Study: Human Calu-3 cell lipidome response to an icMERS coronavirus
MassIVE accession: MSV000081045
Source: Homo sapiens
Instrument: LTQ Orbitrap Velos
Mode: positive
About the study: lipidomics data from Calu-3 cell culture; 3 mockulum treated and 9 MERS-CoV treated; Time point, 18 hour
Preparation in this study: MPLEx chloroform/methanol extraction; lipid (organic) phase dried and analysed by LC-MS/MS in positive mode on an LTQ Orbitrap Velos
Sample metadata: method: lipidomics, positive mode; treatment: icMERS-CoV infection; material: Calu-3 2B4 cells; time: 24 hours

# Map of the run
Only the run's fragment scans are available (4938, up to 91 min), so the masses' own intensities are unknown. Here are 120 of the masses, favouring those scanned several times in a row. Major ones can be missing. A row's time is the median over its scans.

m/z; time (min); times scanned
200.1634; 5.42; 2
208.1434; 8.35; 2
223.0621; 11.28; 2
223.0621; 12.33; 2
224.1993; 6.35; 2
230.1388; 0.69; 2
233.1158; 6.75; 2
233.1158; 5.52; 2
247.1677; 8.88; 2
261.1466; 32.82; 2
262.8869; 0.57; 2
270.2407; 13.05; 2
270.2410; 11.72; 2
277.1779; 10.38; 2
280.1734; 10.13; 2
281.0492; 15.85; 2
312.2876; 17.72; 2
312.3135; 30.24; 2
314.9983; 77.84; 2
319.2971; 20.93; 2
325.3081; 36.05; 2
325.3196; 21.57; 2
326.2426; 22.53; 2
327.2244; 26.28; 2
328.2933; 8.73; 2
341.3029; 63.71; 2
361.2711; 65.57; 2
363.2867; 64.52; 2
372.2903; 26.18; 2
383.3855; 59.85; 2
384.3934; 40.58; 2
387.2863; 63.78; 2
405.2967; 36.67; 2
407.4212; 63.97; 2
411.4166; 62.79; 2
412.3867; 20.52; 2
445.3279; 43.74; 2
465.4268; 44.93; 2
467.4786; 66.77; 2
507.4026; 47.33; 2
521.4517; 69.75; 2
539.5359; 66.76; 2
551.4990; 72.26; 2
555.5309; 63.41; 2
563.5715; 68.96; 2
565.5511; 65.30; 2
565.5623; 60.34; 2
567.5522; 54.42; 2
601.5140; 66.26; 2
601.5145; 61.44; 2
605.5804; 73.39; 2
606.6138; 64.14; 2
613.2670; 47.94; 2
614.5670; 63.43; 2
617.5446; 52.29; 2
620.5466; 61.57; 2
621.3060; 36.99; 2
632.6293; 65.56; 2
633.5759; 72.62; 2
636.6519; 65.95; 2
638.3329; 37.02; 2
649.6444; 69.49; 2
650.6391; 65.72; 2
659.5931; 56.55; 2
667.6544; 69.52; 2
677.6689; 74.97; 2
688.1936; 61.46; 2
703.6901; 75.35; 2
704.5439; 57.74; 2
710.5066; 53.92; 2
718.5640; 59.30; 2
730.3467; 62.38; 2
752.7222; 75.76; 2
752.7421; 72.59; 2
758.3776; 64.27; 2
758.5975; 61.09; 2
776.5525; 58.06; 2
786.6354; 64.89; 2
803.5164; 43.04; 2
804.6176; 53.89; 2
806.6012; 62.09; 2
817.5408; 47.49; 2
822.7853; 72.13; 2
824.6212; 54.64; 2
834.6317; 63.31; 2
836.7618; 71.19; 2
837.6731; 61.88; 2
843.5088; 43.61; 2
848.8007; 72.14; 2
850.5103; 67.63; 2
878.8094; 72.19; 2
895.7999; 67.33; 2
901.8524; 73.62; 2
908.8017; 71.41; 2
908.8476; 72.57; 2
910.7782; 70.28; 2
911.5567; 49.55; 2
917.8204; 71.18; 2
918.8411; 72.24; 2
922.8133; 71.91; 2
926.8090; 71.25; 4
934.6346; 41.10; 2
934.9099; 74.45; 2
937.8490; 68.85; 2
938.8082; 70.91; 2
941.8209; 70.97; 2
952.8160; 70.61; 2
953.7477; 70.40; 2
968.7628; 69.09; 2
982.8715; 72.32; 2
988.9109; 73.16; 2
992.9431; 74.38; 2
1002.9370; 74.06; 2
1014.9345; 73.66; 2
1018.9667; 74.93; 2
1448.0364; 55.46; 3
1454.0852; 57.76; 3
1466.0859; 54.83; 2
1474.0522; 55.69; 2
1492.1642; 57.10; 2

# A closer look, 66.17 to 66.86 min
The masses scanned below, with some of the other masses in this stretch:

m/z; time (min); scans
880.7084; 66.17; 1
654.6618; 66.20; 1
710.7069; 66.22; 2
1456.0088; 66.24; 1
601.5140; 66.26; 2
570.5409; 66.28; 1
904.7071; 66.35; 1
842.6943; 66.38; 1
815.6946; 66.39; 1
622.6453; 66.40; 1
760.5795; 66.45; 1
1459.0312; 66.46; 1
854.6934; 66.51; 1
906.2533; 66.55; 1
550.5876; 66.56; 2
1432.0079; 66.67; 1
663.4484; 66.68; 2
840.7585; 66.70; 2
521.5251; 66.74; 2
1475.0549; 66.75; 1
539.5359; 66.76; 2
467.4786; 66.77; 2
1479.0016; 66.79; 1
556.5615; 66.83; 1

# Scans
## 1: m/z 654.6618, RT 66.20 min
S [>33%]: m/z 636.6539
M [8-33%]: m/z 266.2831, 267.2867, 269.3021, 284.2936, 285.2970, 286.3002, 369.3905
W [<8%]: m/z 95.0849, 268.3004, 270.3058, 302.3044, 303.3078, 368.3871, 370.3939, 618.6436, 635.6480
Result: Ion formula probably C42H86NO3+. What was isolated is the M+2 isotope of that ion.

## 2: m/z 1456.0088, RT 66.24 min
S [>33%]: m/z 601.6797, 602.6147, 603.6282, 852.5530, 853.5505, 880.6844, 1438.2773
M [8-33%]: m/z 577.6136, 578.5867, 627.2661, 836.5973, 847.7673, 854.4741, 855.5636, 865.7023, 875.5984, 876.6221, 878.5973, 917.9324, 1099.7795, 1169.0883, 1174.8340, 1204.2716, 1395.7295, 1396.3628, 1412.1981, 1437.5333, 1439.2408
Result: Ion formula probably C81H149O17P2+. Another ion of the same compound would help confirm this. Some main peaks are unassigned, so the spectrum may be mixed.

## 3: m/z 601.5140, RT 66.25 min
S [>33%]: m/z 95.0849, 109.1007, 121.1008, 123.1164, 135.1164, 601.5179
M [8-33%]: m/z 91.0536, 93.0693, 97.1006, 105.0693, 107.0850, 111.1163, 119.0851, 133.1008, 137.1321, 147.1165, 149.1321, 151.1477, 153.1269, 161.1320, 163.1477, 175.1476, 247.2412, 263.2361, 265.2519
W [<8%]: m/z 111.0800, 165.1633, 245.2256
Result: Ion C39H69O4+, likely [M+H-H2O]+ of C39H70O5; structure open.
Peaks:
  m/z 601.5179 precursor
  m/z 265.2519 C18H33O+
  m/z 263.2361 C18H31O+
  m/z 247.2412 C18H31+
  m/z 245.2256 C18H29+
  m/z 175.1476 C13H19+
  m/z 165.1633 C12H21+
  m/z 163.1477 C12H19+
  m/z 161.1320 C12H17+
  m/z 153.1269 C10H17O+
  m/z 151.1477 C11H19+
  m/z 149.1321 C11H17+
  m/z 147.1165 C11H15+
  m/z 137.1321 C10H17+
  m/z 135.1164 C10H15+
  m/z 133.1008 C10H13+
  m/z 123.1164 C9H15+
  m/z 121.1008 C9H13+
  m/z 119.0851 C9H11+
  m/z 111.1163 C8H15+
  m/z 111.0800 C7H11O+
  m/z 109.1007 C8H13+
  m/z 107.0850 C8H11+
  m/z 105.0693 C8H9+
  m/z 97.1006 C7H13+
  m/z 95.0849 C7H11+
  m/z 93.0693 C7H9+
  m/z 91.0536 C7H7+

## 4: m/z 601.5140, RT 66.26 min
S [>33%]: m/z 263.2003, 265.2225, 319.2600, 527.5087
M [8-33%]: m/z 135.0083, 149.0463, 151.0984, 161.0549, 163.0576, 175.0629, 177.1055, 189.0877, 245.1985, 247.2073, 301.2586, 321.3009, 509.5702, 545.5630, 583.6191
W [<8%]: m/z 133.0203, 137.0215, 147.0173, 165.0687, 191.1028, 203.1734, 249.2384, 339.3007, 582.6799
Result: Ion formula probably C39H69O4+. A better scan would help confirm this.

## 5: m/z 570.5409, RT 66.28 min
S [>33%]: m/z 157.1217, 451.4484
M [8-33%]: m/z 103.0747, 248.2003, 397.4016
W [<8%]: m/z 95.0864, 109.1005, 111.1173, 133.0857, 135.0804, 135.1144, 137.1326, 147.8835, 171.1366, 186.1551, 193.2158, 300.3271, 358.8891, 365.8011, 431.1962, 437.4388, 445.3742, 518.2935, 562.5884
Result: Ion C35H72NO4+, likely [M+NH4]+ of C35H68O4; structure open.
Peaks:
  m/z 451.4484 C30H59O2+
  m/z 397.4016 C26H53O2+
  m/z 248.2003 C16H26NO+
  m/z 171.1366 C10H19O2+
  m/z 157.1217 C9H17O2+
  m/z 109.1005 C8H13+
  m/z 103.0747 C5H11O2+

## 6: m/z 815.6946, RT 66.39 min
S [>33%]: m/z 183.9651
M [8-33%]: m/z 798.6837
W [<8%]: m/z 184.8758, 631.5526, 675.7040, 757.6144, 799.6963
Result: Ion formula probably C47H96N2O6P+.

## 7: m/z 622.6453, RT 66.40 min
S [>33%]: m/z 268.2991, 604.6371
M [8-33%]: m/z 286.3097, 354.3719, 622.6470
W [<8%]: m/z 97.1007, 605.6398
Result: Ion C41H84NO2+, likely [M+H]+ of C41H83NO2; structure open. Likely class: Fatty Acyls.
Peaks:
  m/z 622.6470 precursor
  m/z 604.6371 C41H82NO+ (loss of H2O)
  m/z 354.3719 C23H48NO+
  m/z 286.3097 C18H40NO+
  m/z 268.2991 C18H38N+
Chance of each structure for C41H83NO2 [M+H]+:
  CCCCCCCCCCCCCCCCCCCCCCC(=O)NC(C)C(O)CCCCCCCCCCCCCCC (in silico) 0.19
  other 0.81

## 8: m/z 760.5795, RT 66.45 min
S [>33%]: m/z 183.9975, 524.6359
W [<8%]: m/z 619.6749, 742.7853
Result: Ion formula probably C42H83NO8P+. A better scan would help confirm this. Some main peaks are unassigned, so the spectrum may be mixed.

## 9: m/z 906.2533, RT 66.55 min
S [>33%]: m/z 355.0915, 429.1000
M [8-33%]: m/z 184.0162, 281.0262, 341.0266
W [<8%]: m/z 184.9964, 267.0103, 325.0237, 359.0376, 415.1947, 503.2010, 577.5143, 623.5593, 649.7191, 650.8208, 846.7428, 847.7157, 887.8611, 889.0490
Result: Reads as siloxane background ion. A better scan would help confirm this.

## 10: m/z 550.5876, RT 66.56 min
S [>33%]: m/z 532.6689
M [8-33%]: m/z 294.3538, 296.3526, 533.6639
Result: Composition C37H76NO+; not identified further. A better scan would help confirm this.

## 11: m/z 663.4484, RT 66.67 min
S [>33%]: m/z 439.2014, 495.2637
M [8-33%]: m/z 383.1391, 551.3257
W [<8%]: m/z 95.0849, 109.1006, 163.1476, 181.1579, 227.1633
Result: Likely Tris(2,4-di-tert-butylphenyl)phosphate, CC(C)(C)c1ccc(OP(=O)(Oc2ccc(C(C)(C)C)cc2C(C)(C)C)Oc2ccc(C(C)(C)C)cc2C(C)(C)C)c(C(C)(C)C)c1 or a close isomer (C42H63O4P, [M+H]+). Likely class: Organic phosphoric acids and derivatives.
Peaks:
  m/z 551.3257 C34H48O4P+
  m/z 495.2637 C30H40O4P+
  m/z 439.2014 C26H32O4P+
  m/z 383.1391 C22H24O4P+
  m/z 163.1476 C12H19+
Chance of each structure for C42H63O4P [M+H]+:
  Tris(2,4-di-tert-butylphenyl)phosphate, CC(C)(C)c1ccc(OP(=O)(Oc2ccc(C(C)(C)C)cc2C(C)(C)C)Oc2ccc(C(C)(C)C)cc2C(C)(C)C)c(C(C)(C)C)c1 0.43
  tris(3,5-ditert-butylphenyl) phosphate, CC(C)(C)c1cc(OP(=O)(Oc2cc(C(C)(C)C)cc(C(C)(C)C)c2)Oc2cc(C(C)(C)C)cc(C(C)(C)C)c2)cc(C(C)(C)C)c1 0.03
  other 0.54

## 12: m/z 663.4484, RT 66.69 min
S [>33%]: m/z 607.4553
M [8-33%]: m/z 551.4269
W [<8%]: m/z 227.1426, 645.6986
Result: Composition C42H64O4P+; not identified further. A better scan would help confirm this. Some main peaks are unassigned, so the spectrum may be mixed.

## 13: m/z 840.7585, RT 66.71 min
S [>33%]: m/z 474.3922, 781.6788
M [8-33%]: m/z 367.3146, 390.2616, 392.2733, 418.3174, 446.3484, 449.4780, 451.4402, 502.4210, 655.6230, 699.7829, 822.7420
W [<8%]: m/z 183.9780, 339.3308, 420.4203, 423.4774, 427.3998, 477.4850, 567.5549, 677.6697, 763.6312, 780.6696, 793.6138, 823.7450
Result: Ion formula probably C51H102NO7+.

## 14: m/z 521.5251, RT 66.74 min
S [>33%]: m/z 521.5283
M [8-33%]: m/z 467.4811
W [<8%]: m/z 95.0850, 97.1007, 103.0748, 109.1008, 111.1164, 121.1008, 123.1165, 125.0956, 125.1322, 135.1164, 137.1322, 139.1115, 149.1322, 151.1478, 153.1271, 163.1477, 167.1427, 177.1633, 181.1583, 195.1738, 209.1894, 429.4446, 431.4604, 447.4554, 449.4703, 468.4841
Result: Reads as inorganic or metal-containing ion. A better scan would help confirm this.

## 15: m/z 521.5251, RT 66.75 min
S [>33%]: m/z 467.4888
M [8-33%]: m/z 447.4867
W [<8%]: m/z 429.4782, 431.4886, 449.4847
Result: Reads as inorganic or metal-containing ion. A better scan would help confirm this.

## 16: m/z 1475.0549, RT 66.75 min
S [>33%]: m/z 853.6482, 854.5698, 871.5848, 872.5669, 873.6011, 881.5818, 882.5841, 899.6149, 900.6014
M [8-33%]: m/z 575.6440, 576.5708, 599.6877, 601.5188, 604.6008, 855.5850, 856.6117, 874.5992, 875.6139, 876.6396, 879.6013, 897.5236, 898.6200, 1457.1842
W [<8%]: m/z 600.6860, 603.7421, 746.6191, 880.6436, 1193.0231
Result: Ion formula probably C81H152NO17P2+. What was isolated is the M+2 isotope of that ion.

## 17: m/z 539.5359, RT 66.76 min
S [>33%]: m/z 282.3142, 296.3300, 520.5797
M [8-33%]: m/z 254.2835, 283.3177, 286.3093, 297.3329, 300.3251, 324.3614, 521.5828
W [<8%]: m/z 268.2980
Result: Composition C35H71O3+; not identified further. A better scan would help confirm this.

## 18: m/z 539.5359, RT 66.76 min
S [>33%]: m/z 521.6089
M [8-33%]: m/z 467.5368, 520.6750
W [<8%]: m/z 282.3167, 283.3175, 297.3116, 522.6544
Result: Reads as inorganic or metal-containing ion.

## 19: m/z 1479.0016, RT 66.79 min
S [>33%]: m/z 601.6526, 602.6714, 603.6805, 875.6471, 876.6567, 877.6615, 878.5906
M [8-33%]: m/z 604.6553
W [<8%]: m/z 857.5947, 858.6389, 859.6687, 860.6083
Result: Ion formula probably C81H148NaO17P2+. What was isolated is the M+1 isotope of that ion.

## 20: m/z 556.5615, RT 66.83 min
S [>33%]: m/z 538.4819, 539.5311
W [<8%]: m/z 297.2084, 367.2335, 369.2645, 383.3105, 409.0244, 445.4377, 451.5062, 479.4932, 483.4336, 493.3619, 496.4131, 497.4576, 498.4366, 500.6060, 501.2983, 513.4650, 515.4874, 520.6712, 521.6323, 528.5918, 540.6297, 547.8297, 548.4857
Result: Ion formula probably C35H74NO3+.

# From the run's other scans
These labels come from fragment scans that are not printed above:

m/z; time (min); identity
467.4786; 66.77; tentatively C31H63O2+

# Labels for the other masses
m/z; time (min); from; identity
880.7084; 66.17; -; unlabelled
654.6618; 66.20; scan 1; perhaps an isotope peak of C42H86NO3+
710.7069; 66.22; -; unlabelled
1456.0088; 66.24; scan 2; tentatively C81H149O17P2+ (the spectrum may be mixed)
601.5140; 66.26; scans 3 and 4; probably C39H70O5 [M+H-H2O]+
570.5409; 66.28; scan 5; probably C35H68O4 [M+NH4]+
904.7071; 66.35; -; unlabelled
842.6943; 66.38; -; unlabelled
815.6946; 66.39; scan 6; tentatively C47H96N2O6P+
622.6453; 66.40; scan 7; probably C41H83NO2 [M+H]+
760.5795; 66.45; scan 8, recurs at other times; tentatively C42H83NO8P+ (the spectrum may be mixed) (perhaps background, or a peak's tail)
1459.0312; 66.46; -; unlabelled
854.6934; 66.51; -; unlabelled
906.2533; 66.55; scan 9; probably a siloxane background ion
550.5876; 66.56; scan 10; probably C37H76NO+
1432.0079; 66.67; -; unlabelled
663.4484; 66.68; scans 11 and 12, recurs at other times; likely Tris(2,4-di-tert-butylphenyl)phosphate or an isomer, C42H63O4P [M+H]+, usually a lab contaminant (perhaps background, or a peak's tail)
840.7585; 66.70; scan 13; tentatively C51H102NO7+
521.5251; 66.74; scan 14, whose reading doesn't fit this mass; unlabelled
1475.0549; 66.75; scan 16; perhaps an isotope peak of C81H152NO17P2+
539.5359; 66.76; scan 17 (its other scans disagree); probably C35H71O3+
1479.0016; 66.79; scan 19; perhaps an isotope peak of C81H148NaO17P2+
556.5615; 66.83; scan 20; tentatively C35H74NO3+